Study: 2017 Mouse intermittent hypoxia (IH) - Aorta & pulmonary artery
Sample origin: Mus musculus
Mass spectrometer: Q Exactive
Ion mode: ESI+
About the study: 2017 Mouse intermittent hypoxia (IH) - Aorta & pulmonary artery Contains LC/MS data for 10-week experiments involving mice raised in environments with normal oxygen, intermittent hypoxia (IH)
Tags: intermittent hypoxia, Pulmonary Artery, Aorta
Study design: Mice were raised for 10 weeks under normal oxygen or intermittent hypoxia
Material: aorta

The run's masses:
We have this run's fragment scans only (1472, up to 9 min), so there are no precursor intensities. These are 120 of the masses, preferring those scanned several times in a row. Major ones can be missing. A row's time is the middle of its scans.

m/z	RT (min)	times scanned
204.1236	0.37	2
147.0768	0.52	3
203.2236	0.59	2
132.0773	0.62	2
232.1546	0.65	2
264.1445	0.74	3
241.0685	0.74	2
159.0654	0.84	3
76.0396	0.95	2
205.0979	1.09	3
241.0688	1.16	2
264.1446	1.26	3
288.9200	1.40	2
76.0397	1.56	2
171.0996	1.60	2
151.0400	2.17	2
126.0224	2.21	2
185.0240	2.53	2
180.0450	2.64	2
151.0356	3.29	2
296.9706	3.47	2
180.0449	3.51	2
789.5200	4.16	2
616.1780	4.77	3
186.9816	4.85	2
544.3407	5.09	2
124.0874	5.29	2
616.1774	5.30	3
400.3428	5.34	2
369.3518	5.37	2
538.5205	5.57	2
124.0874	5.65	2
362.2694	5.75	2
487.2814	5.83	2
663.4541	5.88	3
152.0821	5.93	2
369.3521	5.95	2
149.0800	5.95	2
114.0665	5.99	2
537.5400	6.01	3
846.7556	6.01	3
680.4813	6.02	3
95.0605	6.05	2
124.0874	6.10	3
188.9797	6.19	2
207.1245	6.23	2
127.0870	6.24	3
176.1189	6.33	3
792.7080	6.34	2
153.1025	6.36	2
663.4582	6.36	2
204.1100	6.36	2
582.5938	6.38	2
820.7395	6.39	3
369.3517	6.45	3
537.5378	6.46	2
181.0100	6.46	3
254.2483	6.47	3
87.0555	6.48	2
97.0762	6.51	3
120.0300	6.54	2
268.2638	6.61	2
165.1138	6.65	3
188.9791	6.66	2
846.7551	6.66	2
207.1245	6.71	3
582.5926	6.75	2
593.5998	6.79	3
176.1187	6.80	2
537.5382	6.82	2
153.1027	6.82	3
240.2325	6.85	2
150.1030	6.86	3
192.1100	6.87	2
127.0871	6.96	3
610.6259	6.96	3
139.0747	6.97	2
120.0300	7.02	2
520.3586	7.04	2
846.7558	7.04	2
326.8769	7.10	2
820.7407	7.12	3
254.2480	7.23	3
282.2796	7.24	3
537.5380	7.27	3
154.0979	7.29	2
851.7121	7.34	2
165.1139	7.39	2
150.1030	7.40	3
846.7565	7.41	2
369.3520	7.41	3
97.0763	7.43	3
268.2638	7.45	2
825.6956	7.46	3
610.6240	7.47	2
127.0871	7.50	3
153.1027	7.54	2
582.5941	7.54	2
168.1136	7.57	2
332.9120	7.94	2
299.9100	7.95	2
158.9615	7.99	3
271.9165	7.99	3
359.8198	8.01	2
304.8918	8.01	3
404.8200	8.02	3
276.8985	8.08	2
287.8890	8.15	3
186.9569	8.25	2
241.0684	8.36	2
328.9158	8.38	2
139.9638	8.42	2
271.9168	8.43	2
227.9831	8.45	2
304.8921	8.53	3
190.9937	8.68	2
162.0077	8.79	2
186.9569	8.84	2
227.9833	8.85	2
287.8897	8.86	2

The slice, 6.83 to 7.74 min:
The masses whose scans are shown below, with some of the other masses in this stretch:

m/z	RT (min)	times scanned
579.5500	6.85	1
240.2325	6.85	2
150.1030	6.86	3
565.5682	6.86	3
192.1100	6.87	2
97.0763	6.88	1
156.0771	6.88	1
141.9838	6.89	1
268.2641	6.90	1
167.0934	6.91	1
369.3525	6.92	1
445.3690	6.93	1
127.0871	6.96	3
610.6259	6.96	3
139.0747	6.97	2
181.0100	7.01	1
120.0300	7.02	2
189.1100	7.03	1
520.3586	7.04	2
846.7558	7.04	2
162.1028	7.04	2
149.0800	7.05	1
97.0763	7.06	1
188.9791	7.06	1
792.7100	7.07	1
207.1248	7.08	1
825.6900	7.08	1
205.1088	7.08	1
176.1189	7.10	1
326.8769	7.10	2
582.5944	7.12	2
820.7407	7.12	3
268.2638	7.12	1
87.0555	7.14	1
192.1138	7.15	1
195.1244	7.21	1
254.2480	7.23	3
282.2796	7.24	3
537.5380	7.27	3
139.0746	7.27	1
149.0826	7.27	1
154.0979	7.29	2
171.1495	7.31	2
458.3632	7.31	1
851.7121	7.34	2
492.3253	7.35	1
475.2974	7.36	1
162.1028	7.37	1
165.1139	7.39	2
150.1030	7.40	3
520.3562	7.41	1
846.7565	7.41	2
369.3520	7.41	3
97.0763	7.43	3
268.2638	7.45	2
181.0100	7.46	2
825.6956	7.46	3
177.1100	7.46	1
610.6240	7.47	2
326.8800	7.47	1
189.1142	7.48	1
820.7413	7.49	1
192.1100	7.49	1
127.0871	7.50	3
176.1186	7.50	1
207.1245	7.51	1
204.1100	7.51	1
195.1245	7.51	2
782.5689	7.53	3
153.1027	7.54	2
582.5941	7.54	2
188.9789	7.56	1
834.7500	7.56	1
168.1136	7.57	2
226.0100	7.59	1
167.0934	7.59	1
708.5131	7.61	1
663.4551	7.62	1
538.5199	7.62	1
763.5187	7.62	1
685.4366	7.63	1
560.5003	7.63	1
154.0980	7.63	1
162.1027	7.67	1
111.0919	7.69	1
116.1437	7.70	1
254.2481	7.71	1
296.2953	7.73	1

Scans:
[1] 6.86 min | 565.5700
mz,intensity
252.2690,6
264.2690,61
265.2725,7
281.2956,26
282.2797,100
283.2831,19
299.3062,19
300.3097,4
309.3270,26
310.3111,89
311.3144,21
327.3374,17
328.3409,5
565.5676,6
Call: Likely N-[2-(hexadecanoylamino)ethyl]octadecanamide, CCCCCCCCCCCCCCCCCC(=O)NCCNC(=O)CCCCCCCCCCCCCCC or a close isomer (C36H72N2O2, [M+H]+). Estimated probability 0.72.
Annotated peaks:
- 252.2690 C17H34N+
- 264.2690 C18H34N+
- 281.2956 C18H37N2+
- 282.2797 C18H36NO+
- 299.3062 C18H39N2O+
- 309.3270 C20H41N2+
- 310.3111 C20H40NO+
- 327.3374 C20H43N2O+
- 565.5676 C36H73N2O2+ precursor

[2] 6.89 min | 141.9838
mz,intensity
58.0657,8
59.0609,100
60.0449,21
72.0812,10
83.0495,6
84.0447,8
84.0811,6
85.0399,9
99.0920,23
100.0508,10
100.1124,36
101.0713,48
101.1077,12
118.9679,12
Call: No confident formula. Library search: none.

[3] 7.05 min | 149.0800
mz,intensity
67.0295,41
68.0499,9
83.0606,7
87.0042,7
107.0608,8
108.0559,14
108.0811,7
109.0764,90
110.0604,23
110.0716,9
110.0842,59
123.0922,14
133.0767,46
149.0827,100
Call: Small ions: 110.0716 C5H8N3+, 83.0606 C4H7N2+, 68.0499 C4H6N+, 67.0295 C3H3N2+. No confident formula. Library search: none.

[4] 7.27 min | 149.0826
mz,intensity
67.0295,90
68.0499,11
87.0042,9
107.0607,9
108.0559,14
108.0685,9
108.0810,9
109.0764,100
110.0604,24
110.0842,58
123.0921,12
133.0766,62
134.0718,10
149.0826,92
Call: Small ions: 110.0604 C6H8NO+, 108.0810 C7H10N+, 108.0559 C5H6N3+, 107.0607 C6H7N2+, 68.0499 C4H6N+, 67.0295 C3H3N2+. No confident formula. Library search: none.

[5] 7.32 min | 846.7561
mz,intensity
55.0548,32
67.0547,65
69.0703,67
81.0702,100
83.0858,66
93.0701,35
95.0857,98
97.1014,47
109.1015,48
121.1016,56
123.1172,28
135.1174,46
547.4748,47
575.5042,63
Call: Level 3: TG 50:3 | C53H96O6 | [M+NH4]+. Sum composition; the individual chains are not resolved.
Annotated peaks:
- 55.0548 C4H7+
- 67.0547 C5H7+
- 69.0703 C5H9+
- 81.0702 C6H9+
- 83.0858 C6H11+
- 93.0701 C7H9+
- 95.0857 C7H11+
- 97.1014 C7H13+
- 109.1015 C8H13+
- 121.1016 C9H13+
- 123.1172 C9H15+
- 135.1174 C10H15+
- 547.4748 C35H63O4+
- 575.5042 C37H67O4+

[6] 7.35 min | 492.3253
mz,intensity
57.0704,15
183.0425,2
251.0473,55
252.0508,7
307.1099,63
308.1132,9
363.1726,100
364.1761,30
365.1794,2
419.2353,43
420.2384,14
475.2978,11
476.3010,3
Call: [M+NH4]+ of C28H43O4P; a weak lead is bis(2,4-ditert-butylphenyl) hydrogen phosphate, CC(C)(C)c1ccc(OP(=O)(O)Oc2ccc(C(C)(C)C)cc2C(C)(C)C)c(C(C)(C)C)c1 or something close to it. Estimated probability 0.51. Class: Organic phosphoric acids and derivatives.
Annotated peaks:
- 57.0704 C4H9+
- 251.0473 C12H12O4P+
- 307.1099 C16H20O4P+
- 363.1726 C20H28O4P+
- 419.2353 C24H36O4P+
- 475.2978 C28H44O4P+
Ranked candidates for C28H43O4P [M+NH4]+:
- bis(2,4-ditert-butylphenyl) hydrogen phosphate, CC(C)(C)c1ccc(OP(=O)(O)Oc2ccc(C(C)(C)C)cc2C(C)(C)C)c(C(C)(C)C)c1: 38%
- bis(2,6-ditert-butylphenyl) hydrogen phosphate, CC(C)(C)c1cccc(C(C)(C)C)c1OP(=O)(O)Oc1c(C(C)(C)C)cccc1C(C)(C)C: 4%
- bis(3,5-ditert-butylphenyl) hydrogen phosphate, CC(C)(C)c1cc(OP(=O)(O)Oc2cc(C(C)(C)C)cc(C(C)(C)C)c2)cc(C(C)(C)C)c1: 3%
- not listed: 55%

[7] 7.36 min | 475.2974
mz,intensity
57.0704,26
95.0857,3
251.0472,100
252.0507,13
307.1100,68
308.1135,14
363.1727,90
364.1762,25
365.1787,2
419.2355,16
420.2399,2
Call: Elutes with scan 6, and the two masses fit one molecule, C28H43O4P, as [M+NH4]+ there and [M+H]+ here. That would make the ion C28H44O4P+.
Annotated peaks:
- 57.0704 C4H9+
- 251.0472 C12H12O4P+
- 307.1100 C16H20O4P+
- 363.1727 C20H28O4P+
- 419.2355 C24H36O4P+

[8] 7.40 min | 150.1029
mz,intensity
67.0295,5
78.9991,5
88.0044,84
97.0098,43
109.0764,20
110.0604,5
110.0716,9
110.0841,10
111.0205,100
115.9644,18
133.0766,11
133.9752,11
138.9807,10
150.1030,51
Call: Best ion formula, uncertain: C8H12N3+. May be an in-source fragment. Much of the strong signal is not assigned to this ion.

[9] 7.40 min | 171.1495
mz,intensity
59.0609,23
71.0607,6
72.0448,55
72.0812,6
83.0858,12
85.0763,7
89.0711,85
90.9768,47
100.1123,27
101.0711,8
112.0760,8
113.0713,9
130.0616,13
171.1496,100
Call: Likely formula C9H18N2O ([M+H]+, ion C9H19N2O+). Estimated probability 0.82.
Annotated peaks:
- 59.0609 C2H7N2+
- 71.0607 C3H7N2+
- 72.0448 C3H6NO+
- 72.0812 C4H10N+
- 83.0858 C6H11+
- 85.0763 C4H9N2+
- 89.0711 C3H9N2O+
- 100.1123 C6H14N+
- 101.0711 C4H9N2O+
- 112.0760 C6H10NO+
- 113.0713 C5H9N2O+
- 171.1496 C9H19N2O+ precursor
Ranked candidates for C9H18N2O [M+H]+:
- 3-Cyclohexyl-1,1-dimethylurea, CN(C)C(=O)NC1CCCCC1: 6%
- 3-amino-N-cyclohexylpropanamide, NCCC(=O)NC1CCCCC1: 6%
- not listed: 88%

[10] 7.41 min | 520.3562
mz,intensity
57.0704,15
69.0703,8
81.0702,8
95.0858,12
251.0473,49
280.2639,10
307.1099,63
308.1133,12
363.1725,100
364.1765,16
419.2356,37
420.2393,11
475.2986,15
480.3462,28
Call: Tentatively bis(2,4-ditert-butylphenyl) ethyl phosphate, CCOP(=O)(Oc1ccc(C(C)(C)C)cc1C(C)(C)C)Oc1ccc(C(C)(C)C)cc1C(C)(C)C (C30H47O4P, [M+NH4]+). Estimated probability 0.54.
Annotated peaks:
- 57.0704 C4H9+
- 69.0703 C5H9+
- 81.0702 C6H9+
- 95.0858 C7H11+
- 251.0473 C12H12O4P+
- 280.2639 C18H34NO+
- 307.1099 C16H20O4P+
- 363.1725 C20H28O4P+
- 419.2356 C24H36O4P+
- 475.2986 C28H44O4P+
Ranked candidates for C30H47O4P [M+NH4]+:
- bis(2,4-ditert-butylphenyl) ethyl phosphate, CCOP(=O)(Oc1ccc(C(C)(C)C)cc1C(C)(C)C)Oc1ccc(C(C)(C)C)cc1C(C)(C)C: 54%
- not listed: 46%

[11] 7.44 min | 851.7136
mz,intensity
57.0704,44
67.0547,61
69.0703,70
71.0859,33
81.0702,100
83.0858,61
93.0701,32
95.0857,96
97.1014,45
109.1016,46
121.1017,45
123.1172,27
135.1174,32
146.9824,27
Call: Appears at about the same time as scan 5, and together they fit one molecule, C53H96O6, as [M+NH4]+ there and [M+Na]+ here. From this scan alone: Small ions: 135.1174 C10H15+, 123.1172 C9H15+, 121.1017 C9H13+, 109.1016 C8H13+, 97.1014 C7H13+, 95.0857 C7H11+, 93.0701 C7H9+, 83.0858 C6H11+, 81.0702 C6H9+, 71.0859 C5H11+, 69.0703 C5H9+, 67.0547 C5H7+, 57.0704 C4H9+. No confident formula. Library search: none.

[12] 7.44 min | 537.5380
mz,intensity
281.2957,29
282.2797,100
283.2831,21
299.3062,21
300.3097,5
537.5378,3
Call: [M+H]+ of C34H68N2O2; a weak lead is N-[2-(hexadecanoylamino)ethyl]hexadecanamide, CCCCCCCCCCCCCCCC(=O)NCCNC(=O)CCCCCCCCCCCCCCC or something close to it. Estimated probability 0.68. Class: Fatty Acyls.
Annotated peaks:
- 281.2957 C18H37N2+
- 282.2797 C18H36NO+
- 299.3062 C18H39N2O+
- 537.5378 C34H69N2O2+ precursor

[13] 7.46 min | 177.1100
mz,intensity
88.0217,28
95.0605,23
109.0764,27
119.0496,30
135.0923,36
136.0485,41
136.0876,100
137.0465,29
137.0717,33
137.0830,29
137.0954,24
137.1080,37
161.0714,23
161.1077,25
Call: Small ions: 109.0764 C6H9N2+, 95.0605 C5H7N2+. No confident formula. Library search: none.

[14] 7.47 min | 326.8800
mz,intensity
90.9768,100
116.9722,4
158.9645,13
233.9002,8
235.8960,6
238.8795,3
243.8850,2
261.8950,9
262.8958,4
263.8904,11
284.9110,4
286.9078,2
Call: Likely inorganic or metal-containing ion. Estimated probability 0.80.

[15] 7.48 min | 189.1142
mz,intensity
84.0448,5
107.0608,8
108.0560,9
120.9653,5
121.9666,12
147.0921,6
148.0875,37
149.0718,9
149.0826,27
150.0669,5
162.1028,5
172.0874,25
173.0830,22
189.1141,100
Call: Best ion formula, uncertain: C10H13N4+. A better scan would help confirm this. Estimated probability 0.84.
Annotated peaks:
- 107.0608 C6H7N2+
- 108.0560 C5H6N3+
- 147.0921 C9H11N2+
- 148.0875 C8H10N3+
- 149.0826 C7H9N4+
- 162.1028 C9H12N3+
- 172.0874 C10H10N3+
- 173.0830 C9H9N4+
- 189.1141 C10H13N4+ precursor

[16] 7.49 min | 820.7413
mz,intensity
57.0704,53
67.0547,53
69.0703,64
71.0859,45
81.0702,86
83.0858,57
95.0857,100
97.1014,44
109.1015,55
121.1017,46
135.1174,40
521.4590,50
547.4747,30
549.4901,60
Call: triacylglycerol; TG 48:2; C51H94O6; [M+NH4]+.
Annotated peaks:
- 57.0704 C4H9+
- 67.0547 C5H7+
- 69.0703 C5H9+
- 71.0859 C5H11+
- 81.0702 C6H9+
- 83.0858 C6H11+
- 95.0857 C7H11+
- 97.1014 C7H13+
- 109.1015 C8H13+
- 121.1017 C9H13+
- 135.1174 C10H15+
- 521.4590 C33H61O4+
- 547.4747 C35H63O4+
- 549.4901 C35H65O4+

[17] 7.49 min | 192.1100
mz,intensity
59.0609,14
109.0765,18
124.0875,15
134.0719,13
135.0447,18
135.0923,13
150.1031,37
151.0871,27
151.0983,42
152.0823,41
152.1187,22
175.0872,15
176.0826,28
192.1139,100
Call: Small ions: 152.1187 C8H14N3+, 109.0765 C6H9N2+, 59.0609 C2H7N2+. No confident formula. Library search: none.

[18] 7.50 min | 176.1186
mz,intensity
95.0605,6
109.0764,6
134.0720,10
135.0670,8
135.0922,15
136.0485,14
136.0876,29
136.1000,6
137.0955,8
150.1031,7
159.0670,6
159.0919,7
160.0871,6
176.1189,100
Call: Best ion formula, uncertain: C10H14N3+. Estimated probability 0.83.
Annotated peaks:
- 95.0605 C5H7N2+
- 109.0764 C6H9N2+
- 134.0720 C7H8N3+
- 135.0922 C8H11N2+
- 136.0876 C7H10N3+
- 136.1000 C8H12N2+•
- 137.0955 C7H11N3+•
- 150.1031 C8H12N3+
- 159.0919 C10H11N2+
- 160.0871 C9H10N3+
- 176.1189 C10H14N3+ precursor

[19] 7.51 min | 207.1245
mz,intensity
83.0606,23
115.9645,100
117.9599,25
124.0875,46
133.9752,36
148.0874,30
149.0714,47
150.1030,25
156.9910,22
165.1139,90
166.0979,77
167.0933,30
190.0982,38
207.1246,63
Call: The ion is C10H15N4O+. Another ion of the same compound would help confirm this. Estimated probability 0.97.
Annotated peaks:
- 83.0606 C4H7N2+
- 124.0875 C6H10N3+
- 148.0874 C8H10N3+
- 149.0714 C8H9N2O+
- 150.1030 C8H12N3+
- 165.1139 C8H13N4+
- 166.0979 C8H12N3O+
- 167.0933 C7H11N4O+
- 190.0982 C10H12N3O+
- 207.1246 C10H15N4O+ precursor

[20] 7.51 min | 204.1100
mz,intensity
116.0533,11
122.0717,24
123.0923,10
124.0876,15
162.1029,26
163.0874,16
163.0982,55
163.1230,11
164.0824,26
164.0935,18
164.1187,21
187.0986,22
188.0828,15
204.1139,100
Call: Small ions: 164.1187 C9H14N3+, 123.0923 C7H11N2+, 122.0717 C6H8N3+. No confident formula. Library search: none.

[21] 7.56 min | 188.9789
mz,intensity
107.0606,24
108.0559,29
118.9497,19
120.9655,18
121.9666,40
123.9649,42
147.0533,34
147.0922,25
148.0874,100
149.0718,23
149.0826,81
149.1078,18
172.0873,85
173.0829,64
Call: No confident formula. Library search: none.

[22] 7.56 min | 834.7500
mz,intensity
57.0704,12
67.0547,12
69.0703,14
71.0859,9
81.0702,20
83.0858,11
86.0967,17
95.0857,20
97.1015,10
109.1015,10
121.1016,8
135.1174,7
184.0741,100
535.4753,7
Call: Small ions: 135.1174 C10H15+, 121.1016 C9H13+, 109.1015 C8H13+, 97.1015 C7H13+, 95.0857 C7H11+, 86.0967 C5H12N+, 83.0858 C6H11+, 81.0702 C6H9+, 71.0859 C5H11+, 69.0703 C5H9+, 67.0547 C5H7+, 57.0704 C4H9+. No confident formula. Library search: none.

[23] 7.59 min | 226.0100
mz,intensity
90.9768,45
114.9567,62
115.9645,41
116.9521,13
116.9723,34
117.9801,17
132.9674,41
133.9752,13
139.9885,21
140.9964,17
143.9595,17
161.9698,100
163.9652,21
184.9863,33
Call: Likely inorganic or metal-containing ion. Estimated probability 0.80.

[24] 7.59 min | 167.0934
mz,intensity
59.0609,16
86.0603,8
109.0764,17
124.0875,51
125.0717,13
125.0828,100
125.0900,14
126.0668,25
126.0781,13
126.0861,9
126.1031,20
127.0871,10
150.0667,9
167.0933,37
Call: Likely formula C7H10N4O ([M+H]+, ion C7H11N4O+). Estimated probability 0.87.
Annotated peaks:
- 59.0609 C2H7N2+
- 86.0603 C4H8NO+
- 109.0764 C6H9N2+
- 124.0875 C6H10N3+
- 125.0717 C6H9N2O+
- 125.0828 C5H9N4+
- 126.0668 C5H8N3O+
- 127.0871 C6H11N2O+
- 150.0667 C7H8N3O+
- 167.0933 C7H11N4O+ precursor
Ranked candidates for C7H10N4O [M+H]+:
- N-(2-amino-6-methylpyrimidin-4-yl)acetamide, CC(=O)Nc1cc(C)nc(N)n1: 6%
- CC(=O)Nc1nnc(C)c(C)n1 (in silico): 5%
- not listed: 89%

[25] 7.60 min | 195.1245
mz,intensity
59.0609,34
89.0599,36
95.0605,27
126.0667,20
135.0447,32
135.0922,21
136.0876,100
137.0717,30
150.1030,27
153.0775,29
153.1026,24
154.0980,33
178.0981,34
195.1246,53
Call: Mass differences fit NH3 to 178.0981, C3H6 to 153.0775, CH3NO to 150.1030. Small ions: 154.0980 C7H12N3O+, 153.1026 C8H13N2O+, 153.0775 C6H9N4O+, 150.1030 C8H12N3+, 137.0717 C7H9N2O+, 135.0922 C8H11N2+, 126.0667 C5H8N3O+, 95.0605 C5H7N2+, 89.0599 C4H9O2+, 59.0609 C2H7N2+. No confident formula. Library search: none.

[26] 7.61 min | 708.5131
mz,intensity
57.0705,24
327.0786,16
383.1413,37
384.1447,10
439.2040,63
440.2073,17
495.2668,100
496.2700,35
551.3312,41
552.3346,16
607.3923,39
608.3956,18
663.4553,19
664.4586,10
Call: Mass differences fit C2H7N to 663.4553. Small ions: 57.0705 C4H9+. No confident formula. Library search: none.

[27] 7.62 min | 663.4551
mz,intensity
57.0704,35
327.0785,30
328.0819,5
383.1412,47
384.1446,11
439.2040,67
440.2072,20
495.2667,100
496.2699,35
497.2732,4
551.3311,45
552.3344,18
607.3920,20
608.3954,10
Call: Putatively Tris(2,4-di-tert-butylphenyl)phosphate (C42H63O4P, [M+H]+): CC(C)(C)c1ccc(OP(=O)(Oc2ccc(C(C)(C)C)cc2C(C)(C)C)Oc2ccc(C(C)(C)C)cc2C(C)(C)C)c(C(C)(C)C)c1. Belongs to Organic acids and derivatives / Organic phosphoric acids and derivatives.
Annotated peaks:
- 327.0785 C18H16O4P+
- 383.1412 C22H24O4P+
- 439.2040 C26H32O4P+
- 495.2667 C30H40O4P+
- 551.3311 C34H48O4P+
- 607.3920 C38H56O4P+

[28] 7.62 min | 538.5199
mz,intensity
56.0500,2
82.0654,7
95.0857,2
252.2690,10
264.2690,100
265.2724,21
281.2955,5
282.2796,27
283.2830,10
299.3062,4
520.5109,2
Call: Level 3: Cer 18:1;O2/16:0 | C34H67NO3 | [M+H]+. Double-bond positions are not determined.
Annotated peaks:
- 82.0654 C5H8N+
- 252.2690 C17H34N+
- 264.2690 C18H34N+
- 282.2796 C18H36NO+

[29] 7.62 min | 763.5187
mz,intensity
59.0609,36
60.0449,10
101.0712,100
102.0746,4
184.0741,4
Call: Small ions: 101.0712 C4H9N2O+, 60.0449 C2H6NO+, 59.0609 C2H7N2+. No confident formula. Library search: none.

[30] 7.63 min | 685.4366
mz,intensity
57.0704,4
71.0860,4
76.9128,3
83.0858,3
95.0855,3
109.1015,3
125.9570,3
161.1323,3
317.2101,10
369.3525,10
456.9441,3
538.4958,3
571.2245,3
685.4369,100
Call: Elutes with scan 27, and together they fit one molecule, C42H63O4P, as [M+H]+ there and [M+Na]+ here. That would make the ion C42H63NaO4P+.

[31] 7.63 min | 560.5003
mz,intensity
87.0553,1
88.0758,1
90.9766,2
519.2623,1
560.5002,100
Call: Comes out with scan 28, and together they fit one molecule, C34H67NO3, as [M+H]+ there and [M+Na]+ here. The ion is then C34H67NNaO3+.

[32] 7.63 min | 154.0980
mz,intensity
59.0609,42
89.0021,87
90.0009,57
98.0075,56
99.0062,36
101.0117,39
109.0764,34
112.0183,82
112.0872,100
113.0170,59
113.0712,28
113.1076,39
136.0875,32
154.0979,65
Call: Tentatively N-Acetylhistamine, CC(=O)NCCc1c[nH]cn1 (C7H11N3O, [M+H]+). Much of the strong signal is not assigned to this ion.

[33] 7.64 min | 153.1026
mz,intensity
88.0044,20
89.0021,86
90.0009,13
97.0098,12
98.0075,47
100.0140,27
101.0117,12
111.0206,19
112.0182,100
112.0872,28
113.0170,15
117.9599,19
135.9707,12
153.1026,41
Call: Best ion formula, uncertain: C8H13N2O+. A better scan would help confirm this. Much of the strong signal is not assigned to this ion.

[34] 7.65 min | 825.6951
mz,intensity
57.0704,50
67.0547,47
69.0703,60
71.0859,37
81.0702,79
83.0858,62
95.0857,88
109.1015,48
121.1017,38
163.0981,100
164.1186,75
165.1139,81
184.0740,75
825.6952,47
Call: Comes out with scan 16, and together they fit one molecule, C51H94O6, as [M+NH4]+ there and [M+Na]+ here. Without that clue: Small ions: 165.1139 C8H13N4+, 164.1186 C9H14N3+, 163.0981 C8H11N4+, 121.1017 C9H13+, 109.1015 C8H13+, 95.0857 C7H11+, 83.0858 C6H11+, 81.0702 C6H9+, 71.0859 C5H11+, 69.0703 C5H9+, 67.0547 C5H7+, 57.0704 C4H9+. No confident formula. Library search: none.

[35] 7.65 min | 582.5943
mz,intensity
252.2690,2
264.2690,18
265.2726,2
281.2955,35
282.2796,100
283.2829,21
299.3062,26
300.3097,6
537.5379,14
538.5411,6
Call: Likely N-[2-(hexadecanoylamino)ethyl]octadecanamide, CCCCCCCCCCCCCCCCCC(=O)NCCNC(=O)CCCCCCCCCCCCCCC or a close isomer (C36H72N2O2, [M+NH4]+). Estimated probability 0.71.
Annotated peaks:
- 264.2690 C18H34N+
- 281.2955 C18H37N2+
- 282.2796 C18H36NO+
- 299.3062 C18H39N2O+
- 537.5379 C34H69N2O2+

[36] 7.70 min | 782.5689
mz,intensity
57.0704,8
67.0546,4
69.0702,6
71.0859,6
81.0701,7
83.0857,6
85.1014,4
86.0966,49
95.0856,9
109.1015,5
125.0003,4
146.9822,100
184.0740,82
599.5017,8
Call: Likely formula C42H82NO8P ([M+Na]+, ion C42H82NNaO8P+). Estimated probability 0.75. Class: Glycerophospholipids.
Annotated peaks:
- 57.0704 C4H9+
- 67.0546 C5H7+
- 69.0702 C5H9+
- 71.0859 C5H11+
- 81.0701 C6H9+
- 83.0857 C6H11+
- 85.1014 C6H13+
- 86.0966 C5H12N+
- 95.0856 C7H11+
- 109.1015 C8H13+
- 146.9822 C2H5NaO4P+
- 599.5017 C37H68NaO4+

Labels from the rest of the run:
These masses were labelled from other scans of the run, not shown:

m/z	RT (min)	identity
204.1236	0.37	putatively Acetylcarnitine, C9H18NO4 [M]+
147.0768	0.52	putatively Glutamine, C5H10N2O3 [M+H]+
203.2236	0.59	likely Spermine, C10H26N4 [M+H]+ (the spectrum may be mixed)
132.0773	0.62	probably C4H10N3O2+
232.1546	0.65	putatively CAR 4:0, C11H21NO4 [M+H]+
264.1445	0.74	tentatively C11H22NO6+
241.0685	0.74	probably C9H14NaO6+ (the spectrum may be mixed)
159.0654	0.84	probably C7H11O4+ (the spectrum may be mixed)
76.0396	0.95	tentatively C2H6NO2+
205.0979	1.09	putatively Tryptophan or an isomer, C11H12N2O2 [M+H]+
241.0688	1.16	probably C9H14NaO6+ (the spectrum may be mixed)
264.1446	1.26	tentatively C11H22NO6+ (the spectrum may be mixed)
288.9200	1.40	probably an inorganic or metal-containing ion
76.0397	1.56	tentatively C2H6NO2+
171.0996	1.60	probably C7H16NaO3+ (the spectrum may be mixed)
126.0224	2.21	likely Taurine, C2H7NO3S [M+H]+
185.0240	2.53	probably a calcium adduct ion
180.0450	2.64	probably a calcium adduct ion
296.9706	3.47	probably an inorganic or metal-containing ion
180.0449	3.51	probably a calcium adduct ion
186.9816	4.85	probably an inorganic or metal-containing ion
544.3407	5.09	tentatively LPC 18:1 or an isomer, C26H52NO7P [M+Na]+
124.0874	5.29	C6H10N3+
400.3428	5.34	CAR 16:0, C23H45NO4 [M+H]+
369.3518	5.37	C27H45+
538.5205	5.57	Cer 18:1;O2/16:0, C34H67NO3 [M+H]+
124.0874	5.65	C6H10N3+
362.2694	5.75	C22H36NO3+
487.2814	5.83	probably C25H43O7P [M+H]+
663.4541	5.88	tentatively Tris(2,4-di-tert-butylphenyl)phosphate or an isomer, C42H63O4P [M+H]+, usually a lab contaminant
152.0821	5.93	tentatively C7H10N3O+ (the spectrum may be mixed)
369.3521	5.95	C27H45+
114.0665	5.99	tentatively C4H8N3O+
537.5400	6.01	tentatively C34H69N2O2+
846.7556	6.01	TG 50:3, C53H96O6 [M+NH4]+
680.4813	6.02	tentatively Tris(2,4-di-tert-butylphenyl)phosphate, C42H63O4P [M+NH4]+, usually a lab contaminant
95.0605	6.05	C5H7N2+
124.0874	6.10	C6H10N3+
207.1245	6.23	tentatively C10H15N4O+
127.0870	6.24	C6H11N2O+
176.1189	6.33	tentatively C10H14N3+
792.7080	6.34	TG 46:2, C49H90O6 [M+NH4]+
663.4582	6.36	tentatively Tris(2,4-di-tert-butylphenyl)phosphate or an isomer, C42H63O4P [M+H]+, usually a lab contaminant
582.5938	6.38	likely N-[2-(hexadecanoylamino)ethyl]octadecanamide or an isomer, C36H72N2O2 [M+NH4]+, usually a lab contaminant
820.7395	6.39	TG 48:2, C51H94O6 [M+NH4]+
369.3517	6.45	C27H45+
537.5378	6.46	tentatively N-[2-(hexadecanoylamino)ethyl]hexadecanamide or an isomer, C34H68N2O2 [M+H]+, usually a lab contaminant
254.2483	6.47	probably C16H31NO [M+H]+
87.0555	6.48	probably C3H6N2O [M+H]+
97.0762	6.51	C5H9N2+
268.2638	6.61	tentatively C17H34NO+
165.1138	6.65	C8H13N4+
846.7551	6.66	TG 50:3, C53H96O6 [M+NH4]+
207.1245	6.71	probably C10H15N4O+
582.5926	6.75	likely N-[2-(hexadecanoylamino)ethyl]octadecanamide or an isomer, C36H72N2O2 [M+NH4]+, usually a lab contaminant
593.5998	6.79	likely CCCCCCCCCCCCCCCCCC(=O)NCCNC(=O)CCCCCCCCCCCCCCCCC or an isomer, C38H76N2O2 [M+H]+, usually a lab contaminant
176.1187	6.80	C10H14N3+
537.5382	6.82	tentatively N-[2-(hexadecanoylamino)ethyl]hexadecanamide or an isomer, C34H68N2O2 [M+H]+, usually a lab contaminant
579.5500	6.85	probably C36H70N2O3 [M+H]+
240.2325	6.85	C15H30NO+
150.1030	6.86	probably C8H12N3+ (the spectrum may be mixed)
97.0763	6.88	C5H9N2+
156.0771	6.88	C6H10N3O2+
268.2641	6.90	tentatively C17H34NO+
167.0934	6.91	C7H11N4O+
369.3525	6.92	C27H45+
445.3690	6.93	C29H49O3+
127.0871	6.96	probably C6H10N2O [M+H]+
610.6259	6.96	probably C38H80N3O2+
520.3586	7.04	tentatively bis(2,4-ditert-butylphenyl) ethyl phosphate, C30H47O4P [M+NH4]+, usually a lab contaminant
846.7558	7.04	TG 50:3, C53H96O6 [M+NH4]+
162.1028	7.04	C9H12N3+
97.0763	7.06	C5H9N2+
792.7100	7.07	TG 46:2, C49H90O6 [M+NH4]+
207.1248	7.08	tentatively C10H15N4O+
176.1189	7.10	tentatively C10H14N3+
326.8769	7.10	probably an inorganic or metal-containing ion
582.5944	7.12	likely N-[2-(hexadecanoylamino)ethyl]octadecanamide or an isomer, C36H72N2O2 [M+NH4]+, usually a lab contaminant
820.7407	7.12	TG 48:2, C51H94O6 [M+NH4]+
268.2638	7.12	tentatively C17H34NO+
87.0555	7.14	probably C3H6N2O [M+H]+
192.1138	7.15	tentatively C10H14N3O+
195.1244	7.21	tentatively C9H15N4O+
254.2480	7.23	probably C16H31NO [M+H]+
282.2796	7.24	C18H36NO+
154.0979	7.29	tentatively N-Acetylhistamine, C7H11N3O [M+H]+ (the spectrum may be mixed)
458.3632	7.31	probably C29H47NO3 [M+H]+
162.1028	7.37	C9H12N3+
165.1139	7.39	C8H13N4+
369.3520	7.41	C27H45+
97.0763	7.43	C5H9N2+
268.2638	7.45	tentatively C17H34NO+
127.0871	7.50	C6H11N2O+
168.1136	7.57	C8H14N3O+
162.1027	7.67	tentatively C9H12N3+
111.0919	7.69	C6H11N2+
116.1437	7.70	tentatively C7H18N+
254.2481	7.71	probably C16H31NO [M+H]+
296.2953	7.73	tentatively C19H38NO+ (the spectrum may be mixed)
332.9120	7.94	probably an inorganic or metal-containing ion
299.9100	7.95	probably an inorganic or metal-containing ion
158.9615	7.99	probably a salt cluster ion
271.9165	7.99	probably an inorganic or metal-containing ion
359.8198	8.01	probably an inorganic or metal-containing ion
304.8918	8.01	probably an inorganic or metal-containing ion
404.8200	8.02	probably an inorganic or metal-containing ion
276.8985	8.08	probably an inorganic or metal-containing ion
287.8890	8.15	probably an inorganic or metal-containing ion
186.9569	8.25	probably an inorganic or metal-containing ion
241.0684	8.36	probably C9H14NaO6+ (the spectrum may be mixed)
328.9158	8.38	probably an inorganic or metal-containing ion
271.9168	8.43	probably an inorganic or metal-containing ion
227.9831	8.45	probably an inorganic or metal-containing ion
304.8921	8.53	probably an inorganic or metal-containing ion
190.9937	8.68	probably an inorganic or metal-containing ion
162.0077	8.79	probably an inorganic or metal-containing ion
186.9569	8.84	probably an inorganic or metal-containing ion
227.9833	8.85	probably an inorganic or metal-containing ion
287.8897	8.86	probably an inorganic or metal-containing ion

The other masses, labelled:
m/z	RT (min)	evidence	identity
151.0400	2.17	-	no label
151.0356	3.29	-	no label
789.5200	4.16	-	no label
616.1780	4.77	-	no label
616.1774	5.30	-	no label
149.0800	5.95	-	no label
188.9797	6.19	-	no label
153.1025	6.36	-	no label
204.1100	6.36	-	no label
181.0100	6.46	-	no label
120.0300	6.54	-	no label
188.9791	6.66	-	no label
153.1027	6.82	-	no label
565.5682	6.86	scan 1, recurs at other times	likely N-[2-(hexadecanoylamino)ethyl]octadecanamide or an isomer, C36H72N2O2 [M+H]+, usually a lab contaminant (perhaps background, or a peak's tail)
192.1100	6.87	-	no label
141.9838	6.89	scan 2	no label
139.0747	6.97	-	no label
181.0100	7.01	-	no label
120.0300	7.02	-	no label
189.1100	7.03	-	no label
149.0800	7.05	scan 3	no label
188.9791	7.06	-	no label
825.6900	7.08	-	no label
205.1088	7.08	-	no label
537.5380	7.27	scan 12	tentatively N-[2-(hexadecanoylamino)ethyl]hexadecanamide or an isomer, C34H68N2O2 [M+H]+, usually a lab contaminant
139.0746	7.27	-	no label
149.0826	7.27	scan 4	no label
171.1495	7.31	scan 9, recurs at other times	probably C9H18N2O [M+H]+ (perhaps background, or a peak's tail)
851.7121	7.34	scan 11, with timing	probably [M+Na]+ of the molecule that gives 846.7565 (TG 50:3)
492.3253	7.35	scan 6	tentatively bis(2,4-ditert-butylphenyl) hydrogen phosphate or an isomer, C28H43O4P [M+NH4]+, usually a lab contaminant
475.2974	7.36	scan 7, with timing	probably [M+H]+ of the molecule that gives 492.3253 (C28H43O4P), usually a lab contaminant
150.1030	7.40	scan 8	tentatively C8H12N3+ (the spectrum may be mixed)
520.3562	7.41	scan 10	tentatively bis(2,4-ditert-butylphenyl) ethyl phosphate, C30H47O4P [M+NH4]+, usually a lab contaminant
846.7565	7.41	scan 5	TG 50:3, C53H96O6 [M+NH4]+
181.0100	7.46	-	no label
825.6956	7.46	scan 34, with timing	probably [M+Na]+ of the molecule that gives 820.7413 (TG 48:2)
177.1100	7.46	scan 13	no label
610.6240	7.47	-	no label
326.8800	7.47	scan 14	probably an inorganic or metal-containing ion
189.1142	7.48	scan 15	tentatively C10H13N4+
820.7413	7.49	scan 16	TG 48:2, C51H94O6 [M+NH4]+
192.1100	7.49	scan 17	no label
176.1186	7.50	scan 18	tentatively C10H14N3+
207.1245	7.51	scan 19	probably C10H15N4O+
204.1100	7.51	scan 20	no label
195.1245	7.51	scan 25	no label
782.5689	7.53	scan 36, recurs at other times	probably C42H82NO8P [M+Na]+ (perhaps background, or a peak's tail)
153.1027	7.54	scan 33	tentatively C8H13N2O+ (the spectrum may be mixed)
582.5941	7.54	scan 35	likely N-[2-(hexadecanoylamino)ethyl]octadecanamide or an isomer, C36H72N2O2 [M+NH4]+, usually a lab contaminant
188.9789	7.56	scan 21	no label
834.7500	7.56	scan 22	no label
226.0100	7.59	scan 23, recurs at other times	probably an inorganic or metal-containing ion (perhaps background, or a peak's tail)
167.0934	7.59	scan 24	probably C7H10N4O [M+H]+
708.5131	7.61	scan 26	no label
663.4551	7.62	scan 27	putatively Tris(2,4-di-tert-butylphenyl)phosphate, C42H63O4P [M+H]+, usually a lab contaminant
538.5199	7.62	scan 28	Cer 18:1;O2/16:0, C34H67NO3 [M+H]+
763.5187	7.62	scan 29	no label
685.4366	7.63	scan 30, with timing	probably [M+Na]+ of the molecule that gives 663.4551 (putatively Tris(2,4-di-tert-butylphenyl)phosphate), usually a lab contaminant
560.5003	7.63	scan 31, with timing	probably [M+Na]+ of the molecule that gives 538.5199 (Cer 18:1;O2/16:0)
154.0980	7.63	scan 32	tentatively N-Acetylhistamine, C7H11N3O [M+H]+ (the spectrum may be mixed)
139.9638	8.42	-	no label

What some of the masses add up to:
- At 7.35 min, 2 masses probably come from one molecule, tentatively bis(2,4-ditert-butylphenyl) hydrogen phosphate or an isomer (C28H43O4P), usually a lab contaminant: 492.3253 [M+NH4]+ and 475.2974 [M+H]+.
- At 7.41 min, 2 masses probably come from one molecule, TG 50:3 (C53H96O6): 846.7565 [M+NH4]+ and 851.7121 [M+Na]+.
- At 7.49 min, 2 masses probably come from one molecule, TG 48:2 (C51H94O6): 820.7413 [M+NH4]+ and 825.6956 [M+Na]+.
- At 7.62 min, 2 masses probably come from one molecule, putatively Tris(2,4-di-tert-butylphenyl)phosphate (C42H63O4P), usually a lab contaminant: 663.4551 [M+H]+ and 685.4366 [M+Na]+.
- At 7.62 min, 2 masses probably come from one molecule, Cer 18:1;O2/16:0 (C34H67NO3): 538.5199 [M+H]+ and 560.5003 [M+Na]+.